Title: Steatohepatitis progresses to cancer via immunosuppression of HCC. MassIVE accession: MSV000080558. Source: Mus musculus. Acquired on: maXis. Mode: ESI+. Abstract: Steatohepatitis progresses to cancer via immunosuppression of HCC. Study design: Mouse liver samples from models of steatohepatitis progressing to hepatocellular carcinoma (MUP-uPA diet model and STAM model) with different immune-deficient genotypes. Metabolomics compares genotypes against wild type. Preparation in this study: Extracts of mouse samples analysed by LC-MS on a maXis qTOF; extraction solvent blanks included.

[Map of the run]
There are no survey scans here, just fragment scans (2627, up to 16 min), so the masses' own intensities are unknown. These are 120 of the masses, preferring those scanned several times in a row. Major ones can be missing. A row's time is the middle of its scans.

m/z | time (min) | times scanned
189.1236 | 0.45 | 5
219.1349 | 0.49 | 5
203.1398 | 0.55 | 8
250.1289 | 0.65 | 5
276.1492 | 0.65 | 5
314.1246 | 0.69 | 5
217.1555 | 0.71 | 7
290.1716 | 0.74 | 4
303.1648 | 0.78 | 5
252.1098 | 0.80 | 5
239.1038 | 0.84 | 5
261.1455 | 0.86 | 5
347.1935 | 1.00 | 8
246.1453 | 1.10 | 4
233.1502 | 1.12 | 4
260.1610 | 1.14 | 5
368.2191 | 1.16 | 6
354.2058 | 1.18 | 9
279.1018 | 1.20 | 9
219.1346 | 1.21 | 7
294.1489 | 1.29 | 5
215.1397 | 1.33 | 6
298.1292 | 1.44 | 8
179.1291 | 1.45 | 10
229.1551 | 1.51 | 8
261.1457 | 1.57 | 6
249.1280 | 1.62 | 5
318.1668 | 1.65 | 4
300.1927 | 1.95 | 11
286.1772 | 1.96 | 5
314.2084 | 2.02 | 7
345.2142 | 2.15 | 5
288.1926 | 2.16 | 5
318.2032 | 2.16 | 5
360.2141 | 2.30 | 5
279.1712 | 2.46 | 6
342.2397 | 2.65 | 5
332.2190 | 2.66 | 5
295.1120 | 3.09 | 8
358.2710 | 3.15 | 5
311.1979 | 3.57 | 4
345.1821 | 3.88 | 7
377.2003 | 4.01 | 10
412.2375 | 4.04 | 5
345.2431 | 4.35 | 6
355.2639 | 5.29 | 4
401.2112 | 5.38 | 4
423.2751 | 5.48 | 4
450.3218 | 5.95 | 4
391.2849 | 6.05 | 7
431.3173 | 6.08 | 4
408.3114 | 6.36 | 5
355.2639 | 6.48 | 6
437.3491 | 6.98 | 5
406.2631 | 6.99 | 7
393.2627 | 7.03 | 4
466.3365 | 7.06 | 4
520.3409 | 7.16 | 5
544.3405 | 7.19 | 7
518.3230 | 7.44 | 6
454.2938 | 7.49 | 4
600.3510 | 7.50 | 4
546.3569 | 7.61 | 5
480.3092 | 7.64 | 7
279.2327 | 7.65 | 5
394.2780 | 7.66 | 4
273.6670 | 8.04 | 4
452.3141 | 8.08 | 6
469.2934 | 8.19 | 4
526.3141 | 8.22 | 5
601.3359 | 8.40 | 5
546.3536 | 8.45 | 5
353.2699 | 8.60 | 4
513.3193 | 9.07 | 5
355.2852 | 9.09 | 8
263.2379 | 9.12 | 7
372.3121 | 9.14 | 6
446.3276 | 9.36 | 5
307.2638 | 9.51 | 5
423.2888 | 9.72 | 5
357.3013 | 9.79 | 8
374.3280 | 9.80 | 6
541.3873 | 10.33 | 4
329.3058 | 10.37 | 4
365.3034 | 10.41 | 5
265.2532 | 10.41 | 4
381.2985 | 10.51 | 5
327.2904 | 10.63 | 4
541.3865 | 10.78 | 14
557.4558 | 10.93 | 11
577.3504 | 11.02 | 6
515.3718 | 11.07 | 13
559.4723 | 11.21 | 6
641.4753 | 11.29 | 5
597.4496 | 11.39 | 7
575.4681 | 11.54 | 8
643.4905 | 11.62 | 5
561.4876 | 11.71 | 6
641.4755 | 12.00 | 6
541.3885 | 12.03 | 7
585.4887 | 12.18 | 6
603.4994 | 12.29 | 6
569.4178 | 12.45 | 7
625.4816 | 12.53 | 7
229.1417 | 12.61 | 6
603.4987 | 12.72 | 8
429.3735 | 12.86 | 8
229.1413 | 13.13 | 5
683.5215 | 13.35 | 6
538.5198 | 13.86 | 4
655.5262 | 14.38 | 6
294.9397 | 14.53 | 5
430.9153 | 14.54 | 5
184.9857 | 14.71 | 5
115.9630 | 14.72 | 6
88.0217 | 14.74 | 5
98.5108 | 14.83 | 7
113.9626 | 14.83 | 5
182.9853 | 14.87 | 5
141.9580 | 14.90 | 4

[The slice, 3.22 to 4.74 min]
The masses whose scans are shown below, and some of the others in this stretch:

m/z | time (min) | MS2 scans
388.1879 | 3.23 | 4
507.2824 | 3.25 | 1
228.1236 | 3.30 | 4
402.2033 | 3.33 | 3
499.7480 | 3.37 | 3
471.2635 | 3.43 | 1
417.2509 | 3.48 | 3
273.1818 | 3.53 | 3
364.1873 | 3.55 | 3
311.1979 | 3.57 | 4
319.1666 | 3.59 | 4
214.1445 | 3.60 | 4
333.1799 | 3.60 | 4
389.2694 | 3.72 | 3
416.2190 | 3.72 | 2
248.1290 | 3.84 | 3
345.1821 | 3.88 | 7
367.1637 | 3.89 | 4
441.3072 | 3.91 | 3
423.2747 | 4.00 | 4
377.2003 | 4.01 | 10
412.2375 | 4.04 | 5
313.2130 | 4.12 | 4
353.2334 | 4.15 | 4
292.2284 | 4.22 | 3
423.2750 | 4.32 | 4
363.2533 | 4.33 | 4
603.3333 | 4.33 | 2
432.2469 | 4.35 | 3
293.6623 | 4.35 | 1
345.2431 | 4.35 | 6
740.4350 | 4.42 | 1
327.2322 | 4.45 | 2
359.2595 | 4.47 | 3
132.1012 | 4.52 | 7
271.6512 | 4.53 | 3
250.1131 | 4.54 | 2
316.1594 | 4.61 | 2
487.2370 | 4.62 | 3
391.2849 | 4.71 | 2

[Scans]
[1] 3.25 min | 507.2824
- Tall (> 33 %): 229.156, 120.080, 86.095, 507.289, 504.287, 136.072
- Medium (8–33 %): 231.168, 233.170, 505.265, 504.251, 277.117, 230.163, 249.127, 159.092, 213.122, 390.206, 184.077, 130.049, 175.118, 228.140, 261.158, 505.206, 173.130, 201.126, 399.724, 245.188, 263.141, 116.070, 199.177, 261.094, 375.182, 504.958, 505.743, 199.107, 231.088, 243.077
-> Low-mass fragments fit 130.049 C5H8NO3+, 120.080 C8H10N+, 116.070 C5H10NO2+.

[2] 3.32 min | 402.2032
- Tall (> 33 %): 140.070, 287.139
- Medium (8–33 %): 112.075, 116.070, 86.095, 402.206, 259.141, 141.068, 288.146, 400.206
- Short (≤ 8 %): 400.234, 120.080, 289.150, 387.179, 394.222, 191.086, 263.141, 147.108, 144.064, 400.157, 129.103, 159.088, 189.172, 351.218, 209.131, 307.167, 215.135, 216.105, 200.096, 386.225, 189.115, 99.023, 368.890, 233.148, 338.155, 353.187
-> C21H28N3O5+; most likely C21H27N3O5 as [M+H]+. No structure assigned. (p = 0.94). Class: Polypeptides.
Chance of each structure for C21H27N3O5 [M+H]+: CC(=O)N1CCCC1C(=O)NC(Cc1ccccc1)C(=O)N1CCCC1C(=O)O (in silico): 0.23 | none of these: 0.77
Fragment ions: 112.075 = C6H10NO+ | 116.070 = C5H10NO2+ | 120.080 = C8H10N+ | 140.070 = C7H10NO2+ | 191.086 = C15H11+ | 263.141 = C19H19O+ | 287.139 = C16H19N2O3+

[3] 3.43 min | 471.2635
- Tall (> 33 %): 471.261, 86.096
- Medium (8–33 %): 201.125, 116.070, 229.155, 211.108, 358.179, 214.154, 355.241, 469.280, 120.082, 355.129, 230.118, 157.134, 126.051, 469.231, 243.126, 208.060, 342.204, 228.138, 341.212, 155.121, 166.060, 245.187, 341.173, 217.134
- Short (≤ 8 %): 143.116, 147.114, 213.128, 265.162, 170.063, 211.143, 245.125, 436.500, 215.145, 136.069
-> Low-mass fragments fit 116.070 C5H10NO2+, 86.096 C5H12N+.

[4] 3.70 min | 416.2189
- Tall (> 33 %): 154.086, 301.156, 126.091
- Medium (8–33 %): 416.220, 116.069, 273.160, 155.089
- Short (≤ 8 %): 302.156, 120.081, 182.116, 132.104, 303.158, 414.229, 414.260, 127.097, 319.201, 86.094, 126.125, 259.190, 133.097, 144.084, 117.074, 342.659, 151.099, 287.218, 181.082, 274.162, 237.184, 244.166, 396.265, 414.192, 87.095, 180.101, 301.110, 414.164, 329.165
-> C22H30N3O5+; most likely C22H29N3O5 as [M+H]+. No structure assigned. (p = 0.94).
Fragment ions: 120.081 = C8H10N+ | 126.091 = C7H12NO+ | 154.086 = C8H12NO2+ | 273.160 = C16H21N2O2+ | 301.156 = C20H19N3+• | 416.220 = precursor

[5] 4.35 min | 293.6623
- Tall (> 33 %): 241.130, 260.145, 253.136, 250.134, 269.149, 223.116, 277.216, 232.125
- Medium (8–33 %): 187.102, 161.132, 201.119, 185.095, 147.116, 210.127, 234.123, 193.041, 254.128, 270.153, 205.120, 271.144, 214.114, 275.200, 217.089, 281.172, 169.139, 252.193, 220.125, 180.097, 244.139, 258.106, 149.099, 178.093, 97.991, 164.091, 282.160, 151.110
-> Not annotated.

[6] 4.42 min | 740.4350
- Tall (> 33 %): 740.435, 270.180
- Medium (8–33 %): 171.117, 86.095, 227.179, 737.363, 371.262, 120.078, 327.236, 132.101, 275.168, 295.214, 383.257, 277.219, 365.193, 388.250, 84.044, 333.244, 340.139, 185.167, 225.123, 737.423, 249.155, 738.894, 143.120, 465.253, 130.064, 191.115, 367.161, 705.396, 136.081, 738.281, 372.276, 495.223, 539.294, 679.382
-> Precursor loses H2O + NH3 to 705.396. Low-mass fragments fit 130.064 C9H8N+, 84.044 C4H6NO+.

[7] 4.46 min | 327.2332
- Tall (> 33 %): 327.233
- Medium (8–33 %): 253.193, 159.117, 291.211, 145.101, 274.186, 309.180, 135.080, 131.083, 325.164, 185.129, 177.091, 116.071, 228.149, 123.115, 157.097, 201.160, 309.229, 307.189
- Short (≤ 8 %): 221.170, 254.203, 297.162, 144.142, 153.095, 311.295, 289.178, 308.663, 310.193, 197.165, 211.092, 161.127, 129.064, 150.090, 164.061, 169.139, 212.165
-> Precursor loses 2 H2O to 291.211. Low-mass fragments fit 159.117 C12H15+, 145.101 C11H13+, 135.080 C9H11O+, 116.071 C5H10NO2+.

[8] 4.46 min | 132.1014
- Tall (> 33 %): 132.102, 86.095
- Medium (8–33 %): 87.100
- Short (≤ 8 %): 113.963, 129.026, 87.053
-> Tentative composition C6H14NO2+. A better scan would help confirm this.

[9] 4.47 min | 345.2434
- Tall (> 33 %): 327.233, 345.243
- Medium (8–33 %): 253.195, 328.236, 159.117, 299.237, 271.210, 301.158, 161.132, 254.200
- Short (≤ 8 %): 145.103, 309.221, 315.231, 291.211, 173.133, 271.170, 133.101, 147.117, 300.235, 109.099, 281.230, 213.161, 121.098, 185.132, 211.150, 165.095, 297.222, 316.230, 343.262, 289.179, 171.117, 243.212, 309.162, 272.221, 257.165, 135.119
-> Ion formula C22H33O3+; adduct and structure open. A better scan would help confirm this.

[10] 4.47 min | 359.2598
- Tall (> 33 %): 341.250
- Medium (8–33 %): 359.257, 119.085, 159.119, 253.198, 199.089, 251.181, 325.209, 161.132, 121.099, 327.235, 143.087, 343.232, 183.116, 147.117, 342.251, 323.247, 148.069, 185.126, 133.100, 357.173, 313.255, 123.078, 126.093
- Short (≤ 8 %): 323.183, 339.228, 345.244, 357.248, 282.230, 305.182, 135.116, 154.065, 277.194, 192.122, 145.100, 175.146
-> Tentative composition C23H35O3+.

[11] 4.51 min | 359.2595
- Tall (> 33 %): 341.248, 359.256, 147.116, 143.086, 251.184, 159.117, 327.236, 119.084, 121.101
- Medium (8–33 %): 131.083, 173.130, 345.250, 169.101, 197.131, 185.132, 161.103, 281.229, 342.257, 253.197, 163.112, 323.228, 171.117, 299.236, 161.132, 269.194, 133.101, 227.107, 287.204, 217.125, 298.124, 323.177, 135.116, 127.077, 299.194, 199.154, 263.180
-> Ion formula C23H35O3+; adduct and structure open.

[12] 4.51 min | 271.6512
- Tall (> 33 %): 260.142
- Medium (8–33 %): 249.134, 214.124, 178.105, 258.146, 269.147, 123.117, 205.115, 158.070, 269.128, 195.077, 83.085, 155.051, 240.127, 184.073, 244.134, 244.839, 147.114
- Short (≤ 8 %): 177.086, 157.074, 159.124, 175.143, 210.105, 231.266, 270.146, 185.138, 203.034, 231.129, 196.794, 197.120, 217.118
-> No annotation.

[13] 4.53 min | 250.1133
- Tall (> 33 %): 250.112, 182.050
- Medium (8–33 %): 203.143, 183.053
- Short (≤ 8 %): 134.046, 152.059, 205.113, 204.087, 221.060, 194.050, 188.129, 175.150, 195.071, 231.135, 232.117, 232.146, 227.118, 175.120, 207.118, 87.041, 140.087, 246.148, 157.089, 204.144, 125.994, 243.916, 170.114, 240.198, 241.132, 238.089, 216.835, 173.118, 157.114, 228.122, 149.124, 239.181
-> Tentative composition C11H16N5S+. A better scan would help confirm this.

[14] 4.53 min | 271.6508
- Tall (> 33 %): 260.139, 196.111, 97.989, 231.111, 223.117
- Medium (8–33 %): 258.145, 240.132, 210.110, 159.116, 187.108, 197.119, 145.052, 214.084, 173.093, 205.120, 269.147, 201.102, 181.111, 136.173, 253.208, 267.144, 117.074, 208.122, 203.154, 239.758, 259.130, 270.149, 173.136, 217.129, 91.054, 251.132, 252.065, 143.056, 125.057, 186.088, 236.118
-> Unassigned.

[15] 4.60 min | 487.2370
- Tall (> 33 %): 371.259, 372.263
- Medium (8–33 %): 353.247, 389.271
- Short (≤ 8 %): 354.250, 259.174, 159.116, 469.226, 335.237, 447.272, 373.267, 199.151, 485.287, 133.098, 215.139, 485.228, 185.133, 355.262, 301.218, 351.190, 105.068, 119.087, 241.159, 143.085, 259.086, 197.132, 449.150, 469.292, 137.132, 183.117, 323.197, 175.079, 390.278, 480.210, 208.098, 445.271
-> Tentative composition C24H39O8S+. A better scan would help confirm this. (p = 0.76).
Chance of each structure for C24H38O8S [M+H]+: CC(CCC(=O)O)C1CCC2C3C(OS(=O)(=O)O)CC4CC(=O)CCC4(C)C3CC(O)C12C: 0.18 | none of these: 0.82
Fragment ions: 159.116 = C12H15+ | 199.151 = C12H23S+ | 371.259 = C21H39O3S+ | 469.226 = C24H37O7S+

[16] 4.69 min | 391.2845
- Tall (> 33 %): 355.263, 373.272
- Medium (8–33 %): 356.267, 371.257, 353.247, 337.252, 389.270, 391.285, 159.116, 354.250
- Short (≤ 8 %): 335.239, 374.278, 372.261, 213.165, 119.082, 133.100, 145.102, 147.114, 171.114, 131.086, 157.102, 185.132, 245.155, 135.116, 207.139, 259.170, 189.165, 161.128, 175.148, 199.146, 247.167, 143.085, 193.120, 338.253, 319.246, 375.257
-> Ion formula C24H39O4+; adduct and structure open. (p = 1.00). Class: Steroids and steroid derivatives.
Fragment ions: 131.086 = C10H11+ | 157.102 = C12H13+ | 159.116 = C12H15+ | 185.132 = C14H17+ | 337.252 = C24H33O+ | 355.263 = C24H35O2+ | 373.272 = C24H37O3+ | 391.285 = precursor

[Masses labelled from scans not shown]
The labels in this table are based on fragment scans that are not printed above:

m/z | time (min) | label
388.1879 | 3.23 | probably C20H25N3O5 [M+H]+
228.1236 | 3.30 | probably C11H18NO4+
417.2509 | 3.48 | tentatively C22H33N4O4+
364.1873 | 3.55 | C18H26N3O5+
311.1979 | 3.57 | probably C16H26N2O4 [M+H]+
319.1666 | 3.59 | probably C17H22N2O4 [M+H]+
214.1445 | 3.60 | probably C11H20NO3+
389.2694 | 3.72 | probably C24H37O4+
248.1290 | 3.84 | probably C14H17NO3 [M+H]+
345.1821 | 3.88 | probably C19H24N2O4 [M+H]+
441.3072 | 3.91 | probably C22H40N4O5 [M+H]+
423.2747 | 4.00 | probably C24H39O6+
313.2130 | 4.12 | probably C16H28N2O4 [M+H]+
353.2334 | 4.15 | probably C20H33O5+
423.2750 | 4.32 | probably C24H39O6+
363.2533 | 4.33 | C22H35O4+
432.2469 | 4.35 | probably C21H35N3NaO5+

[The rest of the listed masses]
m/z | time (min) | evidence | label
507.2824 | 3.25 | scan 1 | no label
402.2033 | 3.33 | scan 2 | probably C21H27N3O5 [M+H]+
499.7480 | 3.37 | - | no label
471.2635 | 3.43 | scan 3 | no label
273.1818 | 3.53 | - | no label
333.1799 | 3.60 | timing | probably [M+Na]+ of the molecule that gives 311.1979 (C16H26N2O4)
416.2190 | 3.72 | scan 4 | probably C22H29N3O5 [M+H]+
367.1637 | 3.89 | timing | probably [M+Na]+ of the molecule that gives 345.1821 (C19H24N2O4)
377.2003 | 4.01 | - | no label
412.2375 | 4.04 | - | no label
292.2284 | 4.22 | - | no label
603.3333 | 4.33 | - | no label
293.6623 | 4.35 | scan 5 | no label
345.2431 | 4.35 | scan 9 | probably C22H33O3+
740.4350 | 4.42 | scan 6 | no label
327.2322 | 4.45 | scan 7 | no label
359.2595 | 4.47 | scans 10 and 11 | tentatively C23H35O3+
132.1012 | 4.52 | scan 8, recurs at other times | tentatively C6H14NO2+ (perhaps background, or a peak's tail)
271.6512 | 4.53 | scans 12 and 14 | no label
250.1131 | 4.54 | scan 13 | tentatively C11H16N5S+
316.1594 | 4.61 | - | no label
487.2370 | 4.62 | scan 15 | tentatively C24H39O8S+
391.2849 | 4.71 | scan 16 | C24H39O4+

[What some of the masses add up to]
- At 3.57 min, 2 masses probably come from one molecule, C16H26N2O4: 311.1979 [M+H]+ and 333.1799 [M+Na]+.
- At 3.88 min, 2 masses probably come from one molecule, C19H24N2O4: 345.1821 [M+H]+ and 367.1637 [M+Na]+.